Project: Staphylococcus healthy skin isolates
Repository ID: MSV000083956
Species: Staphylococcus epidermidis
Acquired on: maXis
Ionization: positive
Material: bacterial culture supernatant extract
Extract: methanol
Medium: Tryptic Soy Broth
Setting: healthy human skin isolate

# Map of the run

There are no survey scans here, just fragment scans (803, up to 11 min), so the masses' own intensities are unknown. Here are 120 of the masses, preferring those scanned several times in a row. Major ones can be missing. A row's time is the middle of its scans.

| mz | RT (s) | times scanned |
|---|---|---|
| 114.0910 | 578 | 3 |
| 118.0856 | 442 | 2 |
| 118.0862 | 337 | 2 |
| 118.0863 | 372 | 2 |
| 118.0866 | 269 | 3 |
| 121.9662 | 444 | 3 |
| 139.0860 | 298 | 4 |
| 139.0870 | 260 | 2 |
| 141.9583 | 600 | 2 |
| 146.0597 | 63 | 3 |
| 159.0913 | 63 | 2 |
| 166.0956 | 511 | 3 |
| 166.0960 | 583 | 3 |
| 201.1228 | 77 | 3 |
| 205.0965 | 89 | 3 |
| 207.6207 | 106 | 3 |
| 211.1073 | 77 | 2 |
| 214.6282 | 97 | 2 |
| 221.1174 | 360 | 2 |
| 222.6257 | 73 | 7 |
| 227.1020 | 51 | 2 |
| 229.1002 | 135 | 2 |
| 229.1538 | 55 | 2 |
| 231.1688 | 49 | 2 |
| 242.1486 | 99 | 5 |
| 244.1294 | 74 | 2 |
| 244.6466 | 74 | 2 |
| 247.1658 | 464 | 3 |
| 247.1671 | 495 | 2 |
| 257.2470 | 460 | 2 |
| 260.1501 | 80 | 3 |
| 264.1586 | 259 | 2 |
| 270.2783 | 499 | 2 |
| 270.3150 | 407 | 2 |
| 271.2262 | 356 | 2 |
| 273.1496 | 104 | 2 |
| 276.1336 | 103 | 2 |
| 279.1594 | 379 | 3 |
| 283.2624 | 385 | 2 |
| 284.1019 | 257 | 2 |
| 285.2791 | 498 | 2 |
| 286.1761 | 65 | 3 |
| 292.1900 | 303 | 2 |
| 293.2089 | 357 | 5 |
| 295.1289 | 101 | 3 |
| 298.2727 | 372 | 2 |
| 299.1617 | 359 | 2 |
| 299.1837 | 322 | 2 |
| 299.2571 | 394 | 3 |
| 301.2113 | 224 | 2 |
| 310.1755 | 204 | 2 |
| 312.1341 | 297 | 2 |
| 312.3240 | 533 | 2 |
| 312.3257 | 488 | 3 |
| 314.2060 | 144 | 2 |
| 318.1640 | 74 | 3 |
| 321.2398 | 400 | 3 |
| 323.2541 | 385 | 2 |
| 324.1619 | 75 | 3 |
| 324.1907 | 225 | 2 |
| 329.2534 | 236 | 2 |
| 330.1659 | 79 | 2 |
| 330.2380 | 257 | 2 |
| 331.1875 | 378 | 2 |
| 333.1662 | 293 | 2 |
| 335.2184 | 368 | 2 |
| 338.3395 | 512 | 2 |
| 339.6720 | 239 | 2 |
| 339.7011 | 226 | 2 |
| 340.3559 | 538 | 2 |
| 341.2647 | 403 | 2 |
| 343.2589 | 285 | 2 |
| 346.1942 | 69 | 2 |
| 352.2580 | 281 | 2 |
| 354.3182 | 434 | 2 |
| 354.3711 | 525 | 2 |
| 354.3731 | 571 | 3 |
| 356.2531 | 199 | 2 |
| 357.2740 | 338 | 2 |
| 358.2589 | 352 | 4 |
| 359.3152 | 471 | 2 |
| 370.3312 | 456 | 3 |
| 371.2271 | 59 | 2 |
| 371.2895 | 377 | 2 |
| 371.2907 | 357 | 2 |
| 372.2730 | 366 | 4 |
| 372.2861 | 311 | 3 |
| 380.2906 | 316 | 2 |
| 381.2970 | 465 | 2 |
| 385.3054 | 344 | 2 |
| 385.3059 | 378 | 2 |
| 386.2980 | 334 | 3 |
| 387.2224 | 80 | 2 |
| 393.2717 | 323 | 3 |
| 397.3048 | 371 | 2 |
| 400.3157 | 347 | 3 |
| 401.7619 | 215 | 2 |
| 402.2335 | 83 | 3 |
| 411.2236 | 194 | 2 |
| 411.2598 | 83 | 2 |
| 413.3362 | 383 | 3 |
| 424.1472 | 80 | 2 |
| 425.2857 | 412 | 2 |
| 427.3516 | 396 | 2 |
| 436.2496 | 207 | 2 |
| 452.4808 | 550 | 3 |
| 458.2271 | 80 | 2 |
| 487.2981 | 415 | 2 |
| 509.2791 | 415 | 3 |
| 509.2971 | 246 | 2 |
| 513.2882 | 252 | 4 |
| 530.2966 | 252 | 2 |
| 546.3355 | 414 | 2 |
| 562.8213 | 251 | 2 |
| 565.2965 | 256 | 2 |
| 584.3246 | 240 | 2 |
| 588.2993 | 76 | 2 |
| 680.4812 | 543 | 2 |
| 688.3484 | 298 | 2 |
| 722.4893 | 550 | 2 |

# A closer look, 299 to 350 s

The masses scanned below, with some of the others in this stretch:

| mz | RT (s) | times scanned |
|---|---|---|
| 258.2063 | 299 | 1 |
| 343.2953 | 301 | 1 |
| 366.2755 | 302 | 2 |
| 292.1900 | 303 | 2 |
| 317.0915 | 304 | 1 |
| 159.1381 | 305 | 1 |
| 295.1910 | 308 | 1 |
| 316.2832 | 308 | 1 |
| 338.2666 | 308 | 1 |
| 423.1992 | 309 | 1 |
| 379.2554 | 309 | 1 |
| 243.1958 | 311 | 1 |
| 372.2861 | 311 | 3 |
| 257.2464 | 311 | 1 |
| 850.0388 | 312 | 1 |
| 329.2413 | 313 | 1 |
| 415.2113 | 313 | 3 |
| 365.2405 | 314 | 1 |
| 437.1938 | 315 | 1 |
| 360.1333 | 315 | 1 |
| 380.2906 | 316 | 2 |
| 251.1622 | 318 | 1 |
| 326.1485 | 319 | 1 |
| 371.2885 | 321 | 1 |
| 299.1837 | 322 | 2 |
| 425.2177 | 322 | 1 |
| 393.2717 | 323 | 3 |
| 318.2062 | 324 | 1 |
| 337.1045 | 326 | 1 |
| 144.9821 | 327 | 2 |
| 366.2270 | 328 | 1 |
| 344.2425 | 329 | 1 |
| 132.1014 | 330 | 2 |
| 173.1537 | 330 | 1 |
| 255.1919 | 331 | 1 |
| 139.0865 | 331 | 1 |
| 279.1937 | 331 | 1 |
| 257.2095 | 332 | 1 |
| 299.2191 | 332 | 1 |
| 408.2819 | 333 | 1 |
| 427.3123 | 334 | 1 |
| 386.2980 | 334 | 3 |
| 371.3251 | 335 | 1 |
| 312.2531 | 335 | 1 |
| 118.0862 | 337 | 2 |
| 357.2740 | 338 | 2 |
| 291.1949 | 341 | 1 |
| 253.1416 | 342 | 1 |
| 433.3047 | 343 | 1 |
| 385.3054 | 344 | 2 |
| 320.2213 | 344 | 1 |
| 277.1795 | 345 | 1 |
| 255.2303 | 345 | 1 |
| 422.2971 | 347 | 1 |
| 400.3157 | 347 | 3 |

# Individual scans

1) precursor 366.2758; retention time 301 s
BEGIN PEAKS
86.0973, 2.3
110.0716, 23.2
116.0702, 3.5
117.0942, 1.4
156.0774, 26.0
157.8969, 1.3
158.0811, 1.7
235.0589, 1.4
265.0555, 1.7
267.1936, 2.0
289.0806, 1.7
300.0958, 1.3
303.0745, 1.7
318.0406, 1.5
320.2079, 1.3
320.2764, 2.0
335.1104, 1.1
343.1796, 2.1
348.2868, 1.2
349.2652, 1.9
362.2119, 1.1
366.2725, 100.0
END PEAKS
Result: Likely formula C20H35N3O3 ([M+H]+, ion C20H36N3O3+). (p = 0.84). Likely class: Carboxylic acids and derivatives.
Ranked candidates for C20H35N3O3 [M+H]+:
  32% C14:0 N-Acyl Histidine, CCCCCCCCCCCCCC(=O)NC(Cc1cnc[nH]1)C(=O)O
  68% other
Peak assignments:
  366.2725: C20H36N3O3+ precursor
  267.1936: C16H27O3+
  156.0774: C6H10N3O2+
  116.0702: C5H10NO2+
  110.0716: C5H8N3+
  86.0973: C5H12N+

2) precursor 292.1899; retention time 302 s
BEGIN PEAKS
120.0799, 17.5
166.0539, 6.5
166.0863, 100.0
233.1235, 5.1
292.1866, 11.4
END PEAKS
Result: Tentatively Phe-C8:0, CCCCCCCC(=O)NC(Cc1ccccc1)C(=O)O (C17H25NO3, [M+H]+). (p = 0.52). Likely class: Carboxylic acids and derivatives.
Ranked candidates for C17H25NO3 [M+H]+:
  52% Phe-C8:0, CCCCCCCC(=O)NC(Cc1ccccc1)C(=O)O
  48% other
Peak assignments:
  166.0863: C9H12NO2+
  120.0799: C8H10N+

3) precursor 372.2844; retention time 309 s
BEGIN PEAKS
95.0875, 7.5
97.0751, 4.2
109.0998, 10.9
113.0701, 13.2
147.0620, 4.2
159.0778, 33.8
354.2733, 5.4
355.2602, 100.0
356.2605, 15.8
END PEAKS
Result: Likely formula C19H37N3O4 ([M+H]+, ion C19H38N3O4+). (p = 0.93). Likely class: Carboxylic acids and derivatives.
Peak assignments:
  355.2602: C19H35N2O4+
  354.2733: C19H36N3O3+
  159.0778: C6H11N2O3+
  113.0701: C5H9N2O+
  109.0998: C8H13+
  97.0751: C5H9N2+

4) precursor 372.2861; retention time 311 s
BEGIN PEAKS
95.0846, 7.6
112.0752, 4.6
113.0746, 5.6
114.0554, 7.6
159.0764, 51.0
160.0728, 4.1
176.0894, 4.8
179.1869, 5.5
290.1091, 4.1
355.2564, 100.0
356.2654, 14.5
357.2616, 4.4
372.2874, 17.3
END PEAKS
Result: Likely formula C19H37N3O4 ([M+H]+, ion C19H38N3O4+). (p = 0.94). Likely class: Carboxylic acids and derivatives.
Peak assignments:
  372.2874: C19H38N3O4+ precursor
  355.2564: C19H35N2O4+
  160.0728: C5H10N3O3+
  159.0764: C6H11N2O3+
  114.0554: C5H8NO2+
  112.0752: C6H10NO+
  95.0846: C7H11+

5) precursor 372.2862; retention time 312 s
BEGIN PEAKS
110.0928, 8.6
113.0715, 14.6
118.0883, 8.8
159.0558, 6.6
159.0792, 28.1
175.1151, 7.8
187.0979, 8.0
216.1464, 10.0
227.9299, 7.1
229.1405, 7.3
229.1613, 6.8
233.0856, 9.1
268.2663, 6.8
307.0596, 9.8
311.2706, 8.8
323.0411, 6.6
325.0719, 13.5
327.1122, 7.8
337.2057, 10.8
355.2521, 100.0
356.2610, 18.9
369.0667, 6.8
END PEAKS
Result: Composition C19H38N3O4+; not identified further. This scan alone may not settle the call. Much of the strong signal is not assigned to this ion.

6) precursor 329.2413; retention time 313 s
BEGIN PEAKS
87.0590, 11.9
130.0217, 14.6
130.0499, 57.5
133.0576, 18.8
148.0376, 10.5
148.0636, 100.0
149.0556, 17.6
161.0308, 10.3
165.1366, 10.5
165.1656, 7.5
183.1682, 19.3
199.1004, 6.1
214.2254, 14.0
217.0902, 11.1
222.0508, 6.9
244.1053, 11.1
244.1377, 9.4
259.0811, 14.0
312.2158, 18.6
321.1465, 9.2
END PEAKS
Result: Likely formula C17H32N2O4 ([M+H]+, ion C17H33N2O4+). This scan alone may not settle the call. (p = 0.72).
Peak assignments:
  312.2158: C17H30NO4+
  165.1656: C12H21+
  149.0556: C4H9N2O4+
  148.0376: C8H6NO2+
  130.0499: C5H8NO3+

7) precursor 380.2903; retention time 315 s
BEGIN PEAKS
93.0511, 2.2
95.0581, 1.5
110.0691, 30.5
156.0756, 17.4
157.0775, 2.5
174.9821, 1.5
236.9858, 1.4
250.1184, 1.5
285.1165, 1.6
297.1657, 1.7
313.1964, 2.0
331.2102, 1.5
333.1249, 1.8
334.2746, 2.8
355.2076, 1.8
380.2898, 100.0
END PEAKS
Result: Ion formula probably C21H38N3O3+. This scan alone may not settle the call.

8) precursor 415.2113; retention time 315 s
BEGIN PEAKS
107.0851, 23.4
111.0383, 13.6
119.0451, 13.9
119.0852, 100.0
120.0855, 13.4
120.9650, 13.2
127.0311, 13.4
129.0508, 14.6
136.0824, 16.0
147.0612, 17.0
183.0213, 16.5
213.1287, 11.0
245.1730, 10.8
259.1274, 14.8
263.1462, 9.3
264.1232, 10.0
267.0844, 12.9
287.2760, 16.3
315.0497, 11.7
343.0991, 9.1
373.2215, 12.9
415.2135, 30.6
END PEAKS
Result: Ion formula probably C24H31O6+.

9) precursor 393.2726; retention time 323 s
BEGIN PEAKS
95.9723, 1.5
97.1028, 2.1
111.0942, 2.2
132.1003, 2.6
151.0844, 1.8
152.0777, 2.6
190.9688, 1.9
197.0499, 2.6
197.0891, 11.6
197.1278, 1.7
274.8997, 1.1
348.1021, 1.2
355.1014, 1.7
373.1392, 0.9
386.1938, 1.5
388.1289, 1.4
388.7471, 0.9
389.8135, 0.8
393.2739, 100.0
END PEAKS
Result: Likely formula C20H38N2O4 ([M+Na]+, ion C20H38N2NaO4+). (p = 0.90). Likely class: Carboxylic acids and derivatives. Another ion of the same compound would help confirm this.
Peak assignments:
  393.2739: C20H38N2NaO4+ precursor
  197.0891: C7H14N2NaO3+
  151.0844: C6H12N2NaO+
  132.1003: C6H14NO2+
  97.1028: C7H13+

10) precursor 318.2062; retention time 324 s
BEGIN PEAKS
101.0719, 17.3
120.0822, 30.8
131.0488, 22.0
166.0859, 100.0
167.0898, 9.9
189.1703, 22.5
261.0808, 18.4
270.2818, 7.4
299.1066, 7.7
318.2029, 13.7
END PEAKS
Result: Composition C19H28NO3+; not identified further. (p = 0.94). Likely class: Carboxylic acids and derivatives.
Peak assignments:
  318.2029: C19H28NO3+ precursor
  166.0859: C9H12NO2+
  131.0488: C9H7O+
  120.0822: C8H10N+

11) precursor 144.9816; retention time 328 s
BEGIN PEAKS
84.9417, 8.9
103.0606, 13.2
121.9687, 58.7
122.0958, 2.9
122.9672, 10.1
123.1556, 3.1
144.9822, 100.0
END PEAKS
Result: Reads as inorganic or metal-containing ion. This scan alone may not settle the call. (p = 0.74)

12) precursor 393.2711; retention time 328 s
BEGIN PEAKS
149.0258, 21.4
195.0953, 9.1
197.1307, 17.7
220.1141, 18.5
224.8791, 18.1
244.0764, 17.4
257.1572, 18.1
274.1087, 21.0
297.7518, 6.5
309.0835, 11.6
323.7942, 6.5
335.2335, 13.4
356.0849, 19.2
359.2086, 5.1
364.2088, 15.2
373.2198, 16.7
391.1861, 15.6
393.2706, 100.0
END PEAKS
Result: Ion formula probably C20H38N2NaO4+. Another ion of the same compound would help confirm this.

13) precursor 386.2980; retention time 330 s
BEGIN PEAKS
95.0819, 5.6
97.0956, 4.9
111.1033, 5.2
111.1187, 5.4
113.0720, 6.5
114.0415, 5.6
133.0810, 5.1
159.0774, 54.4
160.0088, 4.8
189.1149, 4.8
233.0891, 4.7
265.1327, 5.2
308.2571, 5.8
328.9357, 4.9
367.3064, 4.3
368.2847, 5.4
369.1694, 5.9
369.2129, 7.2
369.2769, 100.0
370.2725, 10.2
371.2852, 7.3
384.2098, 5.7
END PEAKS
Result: Ion formula probably C20H40N3O4+. (p = 0.59).
Peak assignments:
  370.2725: C19H36N3O4+
  369.2769: C20H37N2O4+
  159.0774: C6H11N2O3+
  113.0720: C5H9N2O+
  111.1187: C8H15+

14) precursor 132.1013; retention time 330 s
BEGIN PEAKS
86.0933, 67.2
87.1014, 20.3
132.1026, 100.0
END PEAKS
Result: Composition C6H14NO2+; not identified further. This scan alone may not settle the call.

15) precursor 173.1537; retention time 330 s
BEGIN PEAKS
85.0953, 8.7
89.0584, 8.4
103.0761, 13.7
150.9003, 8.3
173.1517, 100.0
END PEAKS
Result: Likely formula C10H20O2 ([M+H]+, ion C10H21O2+). (p = 0.91).
Peak assignments:
  173.1517: C10H21O2+ precursor
  103.0761: C5H11O2+

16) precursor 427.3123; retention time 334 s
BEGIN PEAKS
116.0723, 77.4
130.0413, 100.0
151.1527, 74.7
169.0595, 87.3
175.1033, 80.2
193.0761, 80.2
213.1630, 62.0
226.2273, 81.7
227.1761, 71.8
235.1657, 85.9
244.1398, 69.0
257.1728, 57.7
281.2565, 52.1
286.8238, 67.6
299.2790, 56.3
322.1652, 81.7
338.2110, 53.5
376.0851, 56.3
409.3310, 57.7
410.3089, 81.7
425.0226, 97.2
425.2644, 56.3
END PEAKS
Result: Losses from the precursor: C6H10O4 to 281.2565. Low-mass fragments fit 116.0723 C5H10NO2+.

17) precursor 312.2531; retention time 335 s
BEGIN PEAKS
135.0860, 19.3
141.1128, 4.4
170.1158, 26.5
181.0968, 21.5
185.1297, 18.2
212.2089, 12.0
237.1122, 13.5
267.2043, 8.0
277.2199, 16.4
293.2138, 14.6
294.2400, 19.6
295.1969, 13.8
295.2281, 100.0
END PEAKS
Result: Composition C18H34NO3+; not identified further. (p = 0.95).
Peak assignments:
  295.2281: C18H31O3+
  294.2400: C18H32NO2+
  170.1158: C9H16NO2+

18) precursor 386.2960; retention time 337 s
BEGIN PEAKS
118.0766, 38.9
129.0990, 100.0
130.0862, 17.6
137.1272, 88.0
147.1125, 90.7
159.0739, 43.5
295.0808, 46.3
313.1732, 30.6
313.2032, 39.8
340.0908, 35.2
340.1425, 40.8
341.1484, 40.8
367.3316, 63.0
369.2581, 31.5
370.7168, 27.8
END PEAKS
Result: Composition C20H40N3O4+; not identified further. This scan alone may not settle the call.

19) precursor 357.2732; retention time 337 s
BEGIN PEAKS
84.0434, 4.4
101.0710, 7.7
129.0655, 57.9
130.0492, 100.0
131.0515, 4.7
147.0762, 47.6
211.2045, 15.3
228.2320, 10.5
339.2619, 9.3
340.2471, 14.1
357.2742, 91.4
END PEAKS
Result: Gln-C14:0, C19H36N2O4, [M+H]+, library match (level 2). SMILES CCCCCCCCCCCCCC(=O)NC(CCC(N)=O)C(=O)O Chain, branch and double-bond positions are not determined.
Peak assignments:
  357.2742: C19H37N2O4+ precursor
  340.2471: C19H34NO4+
  339.2619: C19H35N2O3+
  228.2320: C14H30NO+
  211.2045: C14H27O+
  147.0762: C5H11N2O3+
  130.0492: C5H8NO3+
  129.0655: C5H9N2O2+
  101.0710: C4H9N2O+
  84.0434: C4H6NO+

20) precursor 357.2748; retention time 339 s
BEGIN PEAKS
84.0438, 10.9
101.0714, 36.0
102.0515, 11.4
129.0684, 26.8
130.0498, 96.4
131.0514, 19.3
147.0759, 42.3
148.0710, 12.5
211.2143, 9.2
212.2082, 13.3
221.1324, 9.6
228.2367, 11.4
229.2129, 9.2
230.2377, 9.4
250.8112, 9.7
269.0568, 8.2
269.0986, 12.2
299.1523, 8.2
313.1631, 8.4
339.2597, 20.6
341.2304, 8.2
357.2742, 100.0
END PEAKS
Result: [M+H]+ of C19H36N2O4; probably Gln-C14:0, CCCCCCCCCCCCCC(=O)NC(CCC(N)=O)C(=O)O or a near isomer. (p = 0.75). Likely class: Carboxylic acids and derivatives.
Ranked candidates for C19H36N2O4 [M+H]+:
  43% Gln-C14:0, CCCCCCCCCCCCCC(=O)NC(CCC(N)=O)C(=O)O
  9% 5-amino-5-oxo-4-(tetradecanoylamino)pentanoic acid, CCCCCCCCCCCCCC(=O)NC(CCC(=O)O)C(N)=O
  48% other
Peak assignments:
  357.2742: C19H37N2O4+ precursor
  147.0759: C5H11N2O3+
  130.0498: C5H8NO3+
  129.0684: C10H9+
  101.0714: C4H9N2O+
  84.0438: C4H6NO+

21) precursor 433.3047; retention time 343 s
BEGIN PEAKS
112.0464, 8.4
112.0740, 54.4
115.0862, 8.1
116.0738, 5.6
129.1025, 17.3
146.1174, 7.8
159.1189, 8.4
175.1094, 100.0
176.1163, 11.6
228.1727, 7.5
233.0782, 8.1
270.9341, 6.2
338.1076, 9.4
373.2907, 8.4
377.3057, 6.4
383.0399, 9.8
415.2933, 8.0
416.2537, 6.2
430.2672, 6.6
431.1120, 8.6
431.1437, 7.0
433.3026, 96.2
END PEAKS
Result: Tentative formulas, best first: C25H41N2O4+, score 0.56. Top candidate: [M+H]+ of C25H40N2O4. Under C25H41N2O4+: assigned ions: 415.2933 C25H39N2O3+, 377.3057 C24H41O3+, 233.0782 C13H13O4+, 175.1094 C7H15N2O3+, 146.1174 C7H16NO2+, 129.1025 C6H13N2O+, 115.0862 C5H11N2O+, 112.0740 C6H10NO+.

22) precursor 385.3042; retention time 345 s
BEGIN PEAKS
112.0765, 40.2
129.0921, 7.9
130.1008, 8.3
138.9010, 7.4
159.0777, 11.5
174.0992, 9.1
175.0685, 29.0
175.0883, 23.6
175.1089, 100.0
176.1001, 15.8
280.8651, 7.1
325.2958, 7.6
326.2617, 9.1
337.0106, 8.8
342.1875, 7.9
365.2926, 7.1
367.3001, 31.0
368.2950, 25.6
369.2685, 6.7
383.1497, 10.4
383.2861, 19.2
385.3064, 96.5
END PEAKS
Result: Ion formula probably C21H41N2O4+. This scan alone may not settle the call. (p = 0.78).
Peak assignments:
  385.3064: C21H41N2O4+ precursor
  175.1089: C7H15N2O3+
  175.0883: C10H11N2O+
  159.0777: C6H11N2O3+
  129.0921: C7H13O2+
  112.0765: C6H10NO+

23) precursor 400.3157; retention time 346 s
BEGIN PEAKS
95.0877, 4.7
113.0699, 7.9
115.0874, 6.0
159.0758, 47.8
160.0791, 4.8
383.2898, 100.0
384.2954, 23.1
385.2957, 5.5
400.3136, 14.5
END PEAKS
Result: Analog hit: Citrulline-C12:0 | CCCCCCCCCCCC(=O)NC(CCCNC(N)=O)C(=O)O | [M+H]+ | delta +42.0470 | +C3H6. So [M+H]+ of C21H41N3O4. Treat the relationship as a lead only.
Peak assignments:
  400.3136: C21H42N3O4+ precursor
  383.2898: C21H39N2O4+
  159.0758: C6H11N2O3+
  115.0874: C5H11N2O+
  113.0699: C5H9N2O+

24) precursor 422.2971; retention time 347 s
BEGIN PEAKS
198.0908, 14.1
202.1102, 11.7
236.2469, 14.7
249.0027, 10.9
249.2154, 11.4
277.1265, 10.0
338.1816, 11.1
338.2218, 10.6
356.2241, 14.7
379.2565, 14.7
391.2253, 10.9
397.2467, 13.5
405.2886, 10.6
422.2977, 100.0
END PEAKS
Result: Appears at about the same time as scan 23, and the two masses fit one molecule, C21H41N3O4, as [M+H]+ there and [M+Na]+ here. The ion is then C21H41N3NaO4+.

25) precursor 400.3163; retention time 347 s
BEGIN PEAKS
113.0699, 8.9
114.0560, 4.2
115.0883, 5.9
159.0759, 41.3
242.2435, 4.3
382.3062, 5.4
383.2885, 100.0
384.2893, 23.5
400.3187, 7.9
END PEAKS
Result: Likely formula C21H41N3O4 ([M+H]+, ion C21H42N3O4+). (p = 0.98). Likely class: Carboxylic acids and derivatives.
Ranked candidates for C21H41N3O4 [M+H]+:
  9% Citrulline-C15:0, CCCCCCCCCCCCCCC(=O)NC(CCCNC(N)=O)C(=O)O (in silico)
  91% other
Peak assignments:
  400.3187: C21H42N3O4+ precursor
  383.2885: C21H39N2O4+
  382.3062: C21H40N3O3+
  159.0759: C6H11N2O3+
  115.0883: C5H11N2O+
  114.0560: C5H8NO2+
  113.0699: C5H9N2O+

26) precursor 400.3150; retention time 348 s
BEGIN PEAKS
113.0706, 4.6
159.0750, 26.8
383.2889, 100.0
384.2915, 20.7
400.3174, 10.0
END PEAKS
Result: Likely formula C21H41N3O4 ([M+H]+, ion C21H42N3O4+). (p = 0.99). Likely class: Carboxylic acids and derivatives.
Ranked candidates for C21H41N3O4 [M+H]+:
  9% Citrulline-C15:0, CCCCCCCCCCCCCCC(=O)NC(CCCNC(N)=O)C(=O)O (in silico)
  91% other
Peak assignments:
  400.3174: C21H42N3O4+ precursor
  383.2889: C21H39N2O4+
  159.0750: C6H11N2O3+
  113.0706: C5H9N2O+

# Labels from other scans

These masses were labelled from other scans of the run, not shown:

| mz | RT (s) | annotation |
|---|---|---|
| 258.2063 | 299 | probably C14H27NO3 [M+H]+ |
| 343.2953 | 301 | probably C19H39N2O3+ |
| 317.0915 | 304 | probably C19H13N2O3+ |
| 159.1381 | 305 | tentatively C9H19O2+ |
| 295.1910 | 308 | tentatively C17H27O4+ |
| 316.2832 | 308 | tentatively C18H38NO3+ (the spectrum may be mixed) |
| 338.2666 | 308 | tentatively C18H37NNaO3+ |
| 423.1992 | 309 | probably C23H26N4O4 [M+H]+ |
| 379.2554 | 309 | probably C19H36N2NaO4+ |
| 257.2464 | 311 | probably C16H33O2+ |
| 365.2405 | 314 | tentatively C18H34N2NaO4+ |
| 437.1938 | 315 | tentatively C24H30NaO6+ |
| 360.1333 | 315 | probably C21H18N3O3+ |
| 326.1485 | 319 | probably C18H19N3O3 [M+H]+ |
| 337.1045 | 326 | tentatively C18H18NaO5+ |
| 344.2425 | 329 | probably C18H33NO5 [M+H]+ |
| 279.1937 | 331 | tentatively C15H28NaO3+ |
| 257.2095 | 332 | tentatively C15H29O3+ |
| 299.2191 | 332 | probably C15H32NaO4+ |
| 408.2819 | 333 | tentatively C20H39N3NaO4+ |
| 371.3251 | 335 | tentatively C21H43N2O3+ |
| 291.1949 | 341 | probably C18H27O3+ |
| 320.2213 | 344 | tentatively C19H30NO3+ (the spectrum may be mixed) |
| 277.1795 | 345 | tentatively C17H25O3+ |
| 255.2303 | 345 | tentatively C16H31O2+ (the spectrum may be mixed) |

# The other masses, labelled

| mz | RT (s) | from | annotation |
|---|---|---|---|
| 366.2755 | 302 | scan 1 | probably C20H35N3O3 [M+H]+ |
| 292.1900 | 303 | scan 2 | tentatively Phe-C8:0, C17H25NO3 [M+H]+ |
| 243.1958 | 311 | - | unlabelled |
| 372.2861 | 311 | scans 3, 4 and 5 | probably C19H37N3O4 [M+H]+ |
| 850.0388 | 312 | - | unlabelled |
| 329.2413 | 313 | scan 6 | probably C17H32N2O4 [M+H]+ |
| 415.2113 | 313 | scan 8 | tentatively C24H31O6+ |
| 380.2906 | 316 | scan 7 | tentatively C21H38N3O3+ |
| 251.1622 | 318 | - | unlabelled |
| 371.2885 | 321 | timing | probably [M+H]+ of the molecule that gives 393.2717 (C20H38N2O4) |
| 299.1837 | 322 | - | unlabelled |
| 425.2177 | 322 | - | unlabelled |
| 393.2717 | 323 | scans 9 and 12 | probably C20H38N2O4 [M+Na]+ |
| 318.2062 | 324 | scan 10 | C19H28NO3+ |
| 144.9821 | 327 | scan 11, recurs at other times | probably an inorganic or metal-containing ion (perhaps background, or a peak's tail) |
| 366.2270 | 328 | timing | probably [M+Na]+ of the molecule that gives 344.2425 (C18H33NO5) |
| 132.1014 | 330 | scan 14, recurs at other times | probably C6H14NO2+ (perhaps background, or a peak's tail) |
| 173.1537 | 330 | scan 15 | probably C10H20O2 [M+H]+ |
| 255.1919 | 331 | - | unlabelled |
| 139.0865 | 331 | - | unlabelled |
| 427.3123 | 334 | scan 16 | unlabelled |
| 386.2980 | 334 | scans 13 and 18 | tentatively C20H40N3O4+ |
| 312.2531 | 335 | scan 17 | C18H34NO3+ |
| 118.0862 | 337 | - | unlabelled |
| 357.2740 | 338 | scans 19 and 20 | putatively Gln-C14:0 or an isomer, C19H36N2O4 [M+H]+ |
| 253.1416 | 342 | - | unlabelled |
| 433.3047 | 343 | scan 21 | unlabelled |
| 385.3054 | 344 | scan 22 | tentatively C21H41N2O4+ |
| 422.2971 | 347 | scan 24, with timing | probably [M+Na]+ of the molecule that gives 400.3157 (C21H41N3O4) |
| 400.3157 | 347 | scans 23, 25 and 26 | probably C21H41N3O4 [M+H]+ |

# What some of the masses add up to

- At 323 s, 2 masses probably come from one molecule, C20H38N2O4: 393.2717 [M+Na]+ and 371.2885 [M+H]+.
- At 329 s, 2 masses probably come from one molecule, C18H33NO5: 344.2425 [M+H]+ and 366.2270 [M+Na]+.
- At 347 s, 2 masses probably come from one molecule, C21H41N3O4: 400.3157 [M+H]+ and 422.2971 [M+Na]+.